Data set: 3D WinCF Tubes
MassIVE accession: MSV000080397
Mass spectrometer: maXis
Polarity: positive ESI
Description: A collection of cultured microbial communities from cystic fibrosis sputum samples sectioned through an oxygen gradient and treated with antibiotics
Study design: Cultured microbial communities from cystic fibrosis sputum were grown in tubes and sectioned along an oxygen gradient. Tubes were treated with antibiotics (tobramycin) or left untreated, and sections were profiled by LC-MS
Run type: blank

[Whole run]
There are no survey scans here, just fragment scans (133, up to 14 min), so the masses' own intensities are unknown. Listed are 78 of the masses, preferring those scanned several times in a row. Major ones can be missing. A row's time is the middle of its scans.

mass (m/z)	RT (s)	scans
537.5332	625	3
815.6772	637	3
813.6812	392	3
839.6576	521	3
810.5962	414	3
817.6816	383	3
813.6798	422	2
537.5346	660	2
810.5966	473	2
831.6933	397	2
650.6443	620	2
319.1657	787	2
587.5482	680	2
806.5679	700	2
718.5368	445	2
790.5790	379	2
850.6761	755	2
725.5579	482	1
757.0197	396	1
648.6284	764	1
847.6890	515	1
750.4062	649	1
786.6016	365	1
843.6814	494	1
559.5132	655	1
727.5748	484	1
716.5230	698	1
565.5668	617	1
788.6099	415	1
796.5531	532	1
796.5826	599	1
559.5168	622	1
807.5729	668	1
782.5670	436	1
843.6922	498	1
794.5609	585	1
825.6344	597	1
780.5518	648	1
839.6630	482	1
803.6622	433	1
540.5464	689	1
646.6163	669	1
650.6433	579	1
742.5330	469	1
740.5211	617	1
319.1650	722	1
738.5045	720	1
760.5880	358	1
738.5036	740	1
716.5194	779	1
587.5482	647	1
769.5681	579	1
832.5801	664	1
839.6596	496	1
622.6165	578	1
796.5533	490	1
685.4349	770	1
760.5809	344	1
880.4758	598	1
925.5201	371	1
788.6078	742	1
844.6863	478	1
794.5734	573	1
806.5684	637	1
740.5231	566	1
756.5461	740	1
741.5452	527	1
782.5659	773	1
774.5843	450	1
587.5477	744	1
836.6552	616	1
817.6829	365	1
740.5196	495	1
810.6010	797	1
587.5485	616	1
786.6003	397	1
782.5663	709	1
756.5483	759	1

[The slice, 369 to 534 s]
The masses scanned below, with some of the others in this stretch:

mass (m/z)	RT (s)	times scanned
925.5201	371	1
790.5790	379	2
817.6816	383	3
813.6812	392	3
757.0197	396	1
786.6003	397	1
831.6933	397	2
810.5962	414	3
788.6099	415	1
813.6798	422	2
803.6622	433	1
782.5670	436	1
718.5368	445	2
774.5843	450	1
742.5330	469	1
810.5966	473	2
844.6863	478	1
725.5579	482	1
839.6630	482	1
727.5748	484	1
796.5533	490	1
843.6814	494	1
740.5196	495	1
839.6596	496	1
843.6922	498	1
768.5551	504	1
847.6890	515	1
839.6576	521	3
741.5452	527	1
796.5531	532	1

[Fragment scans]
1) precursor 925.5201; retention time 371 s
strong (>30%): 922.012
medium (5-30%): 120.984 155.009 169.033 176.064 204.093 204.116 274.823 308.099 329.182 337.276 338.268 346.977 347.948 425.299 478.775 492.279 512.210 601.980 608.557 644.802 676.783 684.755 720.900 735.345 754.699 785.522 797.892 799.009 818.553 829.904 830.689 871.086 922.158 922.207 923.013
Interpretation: Ion formula probably C42H84N2NaO14P2+. This ion alone may not settle the call. Some main peaks are unassigned, so the spectrum may be mixed.

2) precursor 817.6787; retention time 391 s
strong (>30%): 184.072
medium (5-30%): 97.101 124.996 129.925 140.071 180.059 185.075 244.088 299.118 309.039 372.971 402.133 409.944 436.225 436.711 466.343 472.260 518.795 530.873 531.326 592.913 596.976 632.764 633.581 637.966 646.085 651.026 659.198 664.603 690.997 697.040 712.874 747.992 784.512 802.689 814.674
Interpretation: Probably PC O-38:2, C46H90NO7P, as [M+NH4]+. Estimated probability 0.74.
Peak assignments:
140.071 C7H10NO2+
124.996 C4HN2O3+
97.101 C7H13+

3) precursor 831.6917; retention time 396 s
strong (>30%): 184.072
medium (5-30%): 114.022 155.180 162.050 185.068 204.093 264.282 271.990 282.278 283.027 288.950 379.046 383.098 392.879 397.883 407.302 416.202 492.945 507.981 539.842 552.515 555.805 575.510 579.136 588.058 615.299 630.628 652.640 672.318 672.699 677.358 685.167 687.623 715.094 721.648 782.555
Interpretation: Ion formula probably C47H96N2O7P+. This scan alone may not settle the call. Estimated probability 0.74.
Peak assignments:
672.699 C46H90NO+ loss of CH6NO6P
652.640 C45H82NO+
282.278 C18H36NO+
185.068 C4H14N2O4P+
155.180 C11H23+

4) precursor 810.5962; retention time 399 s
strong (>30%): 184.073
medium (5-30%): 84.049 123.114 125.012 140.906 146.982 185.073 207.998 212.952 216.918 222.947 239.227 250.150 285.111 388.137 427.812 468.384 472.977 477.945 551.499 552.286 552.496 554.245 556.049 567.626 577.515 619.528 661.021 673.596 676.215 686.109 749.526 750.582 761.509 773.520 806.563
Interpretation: Probably PC 38:4, C46H84NO8P, as [M+H]+. Estimated probability 0.74.
Peak assignments:
619.528 C39H71O5+ loss of C7H14NO3P
577.515 C37H69O4+
552.496 C34H66NO4+
551.499 C35H67O4+
468.384 C31H50NO2+
207.998 C5H7NO6P+

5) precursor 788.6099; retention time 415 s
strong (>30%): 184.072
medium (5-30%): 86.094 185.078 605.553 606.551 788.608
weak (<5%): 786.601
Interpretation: A weak lead: PC 36:1, C44H86NO8P, [M+H]+. This scan alone may not settle the call. Estimated probability 0.52.
Peak assignments:
605.553 C39H73O4+ loss of C5H14NO4P

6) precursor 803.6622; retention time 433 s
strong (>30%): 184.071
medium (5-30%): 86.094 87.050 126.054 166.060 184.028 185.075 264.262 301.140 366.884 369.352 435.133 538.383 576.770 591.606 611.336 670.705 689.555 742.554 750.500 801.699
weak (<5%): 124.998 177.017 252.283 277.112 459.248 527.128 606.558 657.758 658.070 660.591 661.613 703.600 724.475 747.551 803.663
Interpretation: Ion formula probably C45H92N2O7P+. Estimated probability 0.74. Likely class: Glycerophospholipids.
Peak assignments:
803.663 precursor
689.555 C38H78N2O6P+ loss of C7H14O
660.591 C42H78NO4+
591.606 C40H79O2+
538.383 C27H57NO7P+
369.352 C27H45+
177.017 C9H5O4+
126.054 C6H8NO2+

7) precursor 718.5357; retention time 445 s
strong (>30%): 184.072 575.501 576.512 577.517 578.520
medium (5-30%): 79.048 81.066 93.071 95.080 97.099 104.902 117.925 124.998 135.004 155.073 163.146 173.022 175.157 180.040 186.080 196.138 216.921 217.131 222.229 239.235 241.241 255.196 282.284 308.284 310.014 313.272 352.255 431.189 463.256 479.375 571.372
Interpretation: Composition C39H77NO8P+; not identified further. Estimated probability 0.94. Likely class: Glycerophospholipids.
Peak assignments:
578.520 C33H73NO4P+ loss of C6H4O4
577.517 C37H69O4+ loss of C2H8NO4P
576.512 C33H71NO4P+ loss of C6H6O4
575.501 C37H67O4+
479.375 C29H51O5+
313.272 C19H37O3+
255.196 C15H27O3+
239.235 C16H31O+
163.146 C12H19+
124.998 C2H6O4P+

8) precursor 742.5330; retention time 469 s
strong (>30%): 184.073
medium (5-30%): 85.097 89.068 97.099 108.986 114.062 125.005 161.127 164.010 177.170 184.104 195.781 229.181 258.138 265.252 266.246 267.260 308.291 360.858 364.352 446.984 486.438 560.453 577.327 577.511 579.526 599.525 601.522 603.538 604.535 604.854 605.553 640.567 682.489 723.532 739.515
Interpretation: Ion formula probably C41H77NO8P+. This scan alone may not settle the call. Estimated probability 0.90.
Peak assignments:
605.553 C39H73O4+ loss of C2H4NO4P
601.522 C39H69O4+ loss of C2H8NO4P
266.246 C17H32NO+
265.252 C18H33O+
164.010 C4H7NO4P+

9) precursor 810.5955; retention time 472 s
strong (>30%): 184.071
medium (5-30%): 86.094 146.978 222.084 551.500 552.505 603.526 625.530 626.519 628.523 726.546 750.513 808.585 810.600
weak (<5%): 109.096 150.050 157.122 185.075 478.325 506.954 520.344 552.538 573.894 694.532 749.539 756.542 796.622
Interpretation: Probably PC 38:4, C46H84NO8P, as [M+H]+. Estimated probability 0.77.
Peak assignments:
810.600 precursor
749.539 C44H78O7P+ loss of C2H7NO
726.546 C41H77NO7P+ loss of C5H8O
551.500 C35H67O4+
478.325 C24H49NO6P+
157.122 C9H17O2+

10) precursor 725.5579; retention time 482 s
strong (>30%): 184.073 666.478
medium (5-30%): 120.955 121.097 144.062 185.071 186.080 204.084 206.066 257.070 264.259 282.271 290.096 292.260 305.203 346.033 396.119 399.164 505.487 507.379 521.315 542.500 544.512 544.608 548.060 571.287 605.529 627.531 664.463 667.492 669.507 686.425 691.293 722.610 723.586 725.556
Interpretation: Ion formula probably C41H78N2O6P+. Estimated probability 0.74.
Peak assignments:
725.556 precursor
666.478 C38H69NO6P+ loss of C3H9N
605.529 C35H74O5P+ loss of C6H4N2O
292.260 C19H34NO+
121.097 C4H13N2O2+

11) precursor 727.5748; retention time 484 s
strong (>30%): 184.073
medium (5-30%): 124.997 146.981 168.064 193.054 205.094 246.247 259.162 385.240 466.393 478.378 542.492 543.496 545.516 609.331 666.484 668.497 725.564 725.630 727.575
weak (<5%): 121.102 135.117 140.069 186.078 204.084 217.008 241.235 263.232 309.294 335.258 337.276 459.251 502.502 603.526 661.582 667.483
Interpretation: Probably SM 36:3;O2, C41H79N2O6P, as [M+H]+. Estimated probability 0.74.
Peak assignments:
727.575 precursor
668.497 C38H71NO6P+ loss of C3H9N
542.492 C36H64NO2+
263.232 C13H31N2O3+
168.064 C8H10NO3+
140.069 C7H10NO2+
135.117 C10H15+
124.997 C4HN2O3+
121.102 C9H13+

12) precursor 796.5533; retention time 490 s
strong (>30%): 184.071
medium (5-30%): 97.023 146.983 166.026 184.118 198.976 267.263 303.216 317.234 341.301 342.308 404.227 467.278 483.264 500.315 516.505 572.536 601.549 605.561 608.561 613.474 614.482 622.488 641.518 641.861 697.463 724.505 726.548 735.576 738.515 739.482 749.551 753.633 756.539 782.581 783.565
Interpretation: Ion formula probably C44H79NO9P+. This scan alone may not settle the call.

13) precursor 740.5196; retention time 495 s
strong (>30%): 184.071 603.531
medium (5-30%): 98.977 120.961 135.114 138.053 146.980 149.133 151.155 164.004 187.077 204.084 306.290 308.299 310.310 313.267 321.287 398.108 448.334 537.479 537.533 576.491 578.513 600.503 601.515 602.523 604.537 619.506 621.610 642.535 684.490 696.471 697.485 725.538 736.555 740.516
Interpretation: Ion formula probably C41H75NO8P+. Estimated probability 0.74.
Peak assignments:
740.516 precursor
684.490 C38H71NO7P+ loss of C3H4O
619.506 C35H72O6P+ loss of C6H3NO2
603.531 C39H71O4+ loss of C2H4NO4P
601.515 C39H69O4+ loss of C2H6NO4P
578.513 C36H68NO4+ loss of C5H7O4P
537.533 C39H69+
310.310 C20H40NO+
204.084 C8H14NO5+
149.133 C11H17+
138.053 C7H8NO2+

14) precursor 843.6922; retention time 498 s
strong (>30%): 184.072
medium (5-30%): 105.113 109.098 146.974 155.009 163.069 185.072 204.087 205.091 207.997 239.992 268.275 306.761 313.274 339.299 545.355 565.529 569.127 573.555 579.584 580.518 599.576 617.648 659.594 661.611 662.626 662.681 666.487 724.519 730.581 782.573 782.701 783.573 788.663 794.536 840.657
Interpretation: Ion formula probably C48H96N2O7P+. This scan alone may not settle the call. Estimated probability 0.73.
Peak assignments:
730.581 C45H81NO4P+
662.681 C44H88NO2+ loss of C4H8NO5P
662.626 C46H80NO+
599.576 C41H75O2+
565.529 C35H69N2O3+
545.355 C29H54O7P+
339.299 C20H39N2O2+

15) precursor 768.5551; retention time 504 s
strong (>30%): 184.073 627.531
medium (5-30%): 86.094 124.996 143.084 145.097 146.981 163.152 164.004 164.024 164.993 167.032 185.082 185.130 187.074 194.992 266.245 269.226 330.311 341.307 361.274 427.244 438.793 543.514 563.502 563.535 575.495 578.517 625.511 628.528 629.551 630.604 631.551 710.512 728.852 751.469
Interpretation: Ion formula probably C43H79NO8P+. Estimated probability 0.81.
Peak assignments:
710.512 C40H73NO7P+ loss of C3H6O
629.551 C41H73O4+ loss of C2H6NO4P
628.528 C40H70NO4+ loss of C3H9O4P
627.531 C41H71O4+ loss of C2H8NO4P
563.535 C37H71O3+
563.502 C36H67O4+
543.514 C37H67O2+
427.244 C19H40O8P+
361.274 C23H37O3+
269.226 C20H29+
187.074 C12H11O2+
167.032 C8H7O4+
164.993 C4H6O5P+

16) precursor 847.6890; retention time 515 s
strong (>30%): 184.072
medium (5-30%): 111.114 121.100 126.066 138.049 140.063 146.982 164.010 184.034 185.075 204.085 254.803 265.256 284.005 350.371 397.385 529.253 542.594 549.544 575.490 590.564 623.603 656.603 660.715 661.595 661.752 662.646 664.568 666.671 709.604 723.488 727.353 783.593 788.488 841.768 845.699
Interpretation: Probably PC 39:1, C47H92NO8P, as [M+NH4]+. Estimated probability 0.74.
Peak assignments:
590.564 C35H77NO3P+
204.085 C8H14NO5+
164.010 C4H7NO4P+
121.100 C9H13+

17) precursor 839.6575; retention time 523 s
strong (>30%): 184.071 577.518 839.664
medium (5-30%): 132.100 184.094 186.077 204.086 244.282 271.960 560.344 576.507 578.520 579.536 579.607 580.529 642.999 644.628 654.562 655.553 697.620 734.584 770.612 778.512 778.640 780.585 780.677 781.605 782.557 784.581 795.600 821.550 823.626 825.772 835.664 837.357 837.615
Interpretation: A weak lead: PC O-40:5, C48H88NO7P, [M+NH4]+. This scan alone may not settle the call. Estimated probability 0.69.
Peak assignments:
839.664 precursor
823.626 C47H88N2O7P+ loss of CH4
795.600 C45H84N2O7P+ loss of C3H8
781.605 C46H86O7P+ loss of C2H6N2
780.585 C45H83NO7P+ loss of C3H9N
580.529 C36H70NO4+
579.607 C39H79O2+
576.507 C33H71NO4P+

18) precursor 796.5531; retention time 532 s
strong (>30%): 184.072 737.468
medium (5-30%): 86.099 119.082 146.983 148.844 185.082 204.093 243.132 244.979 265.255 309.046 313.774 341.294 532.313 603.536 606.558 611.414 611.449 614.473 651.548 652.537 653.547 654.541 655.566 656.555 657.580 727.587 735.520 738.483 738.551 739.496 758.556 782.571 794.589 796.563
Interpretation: Ion formula probably C44H79NO9P+. This scan alone may not settle the call. Estimated probability 0.69.
Peak assignments:
737.468 C41H70O9P+ loss of C3H9N
657.580 C43H77O4+ loss of CH2NO5P
655.566 C43H75O4+ loss of CH4NO5P
653.547 C43H73O4+ loss of CH6NO5P
651.548 C40H76O4P+ loss of C4H3NO5
603.536 C39H71O4+ loss of C5H8NO5P

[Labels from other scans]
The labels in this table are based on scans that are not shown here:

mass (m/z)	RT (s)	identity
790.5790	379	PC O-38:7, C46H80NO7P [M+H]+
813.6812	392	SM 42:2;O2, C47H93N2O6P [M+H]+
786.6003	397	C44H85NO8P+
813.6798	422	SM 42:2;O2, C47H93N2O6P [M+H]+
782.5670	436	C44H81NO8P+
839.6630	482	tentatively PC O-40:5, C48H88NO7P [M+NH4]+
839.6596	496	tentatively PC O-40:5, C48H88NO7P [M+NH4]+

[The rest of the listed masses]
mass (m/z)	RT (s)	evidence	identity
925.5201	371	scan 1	tentatively C42H84N2NaO14P2+ (the spectrum may be mixed)
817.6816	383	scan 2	likely PC O-38:2, C46H90NO7P [M+NH4]+
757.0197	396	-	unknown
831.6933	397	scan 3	tentatively C47H96N2O7P+
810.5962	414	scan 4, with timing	likely PC 38:4, C46H84NO8P [M+H]+, though it may just be [M+Na]+ of the molecule that gives 788.6099 (tentatively PC 36:1)
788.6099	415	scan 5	tentatively PC 36:1, C44H86NO8P [M+H]+
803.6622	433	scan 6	tentatively C45H92N2O7P+
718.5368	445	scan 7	C39H77NO8P+
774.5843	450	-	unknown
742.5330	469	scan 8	tentatively C41H77NO8P+
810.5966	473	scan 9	likely PC 38:4, C46H84NO8P [M+H]+
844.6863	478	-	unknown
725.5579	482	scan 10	tentatively C41H78N2O6P+
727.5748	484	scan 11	likely SM 36:3;O2, C41H79N2O6P [M+H]+
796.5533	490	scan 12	tentatively C44H79NO9P+
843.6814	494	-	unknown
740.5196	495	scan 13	tentatively C41H75NO8P+
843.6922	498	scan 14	tentatively C48H96N2O7P+
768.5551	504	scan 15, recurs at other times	tentatively C43H79NO8P+ (perhaps background, or a peak's tail)
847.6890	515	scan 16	likely PC 39:1, C47H92NO8P [M+NH4]+
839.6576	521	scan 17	tentatively PC O-40:5, C48H88NO7P [M+NH4]+
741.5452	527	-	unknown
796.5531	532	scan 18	tentatively C44H79NO9P+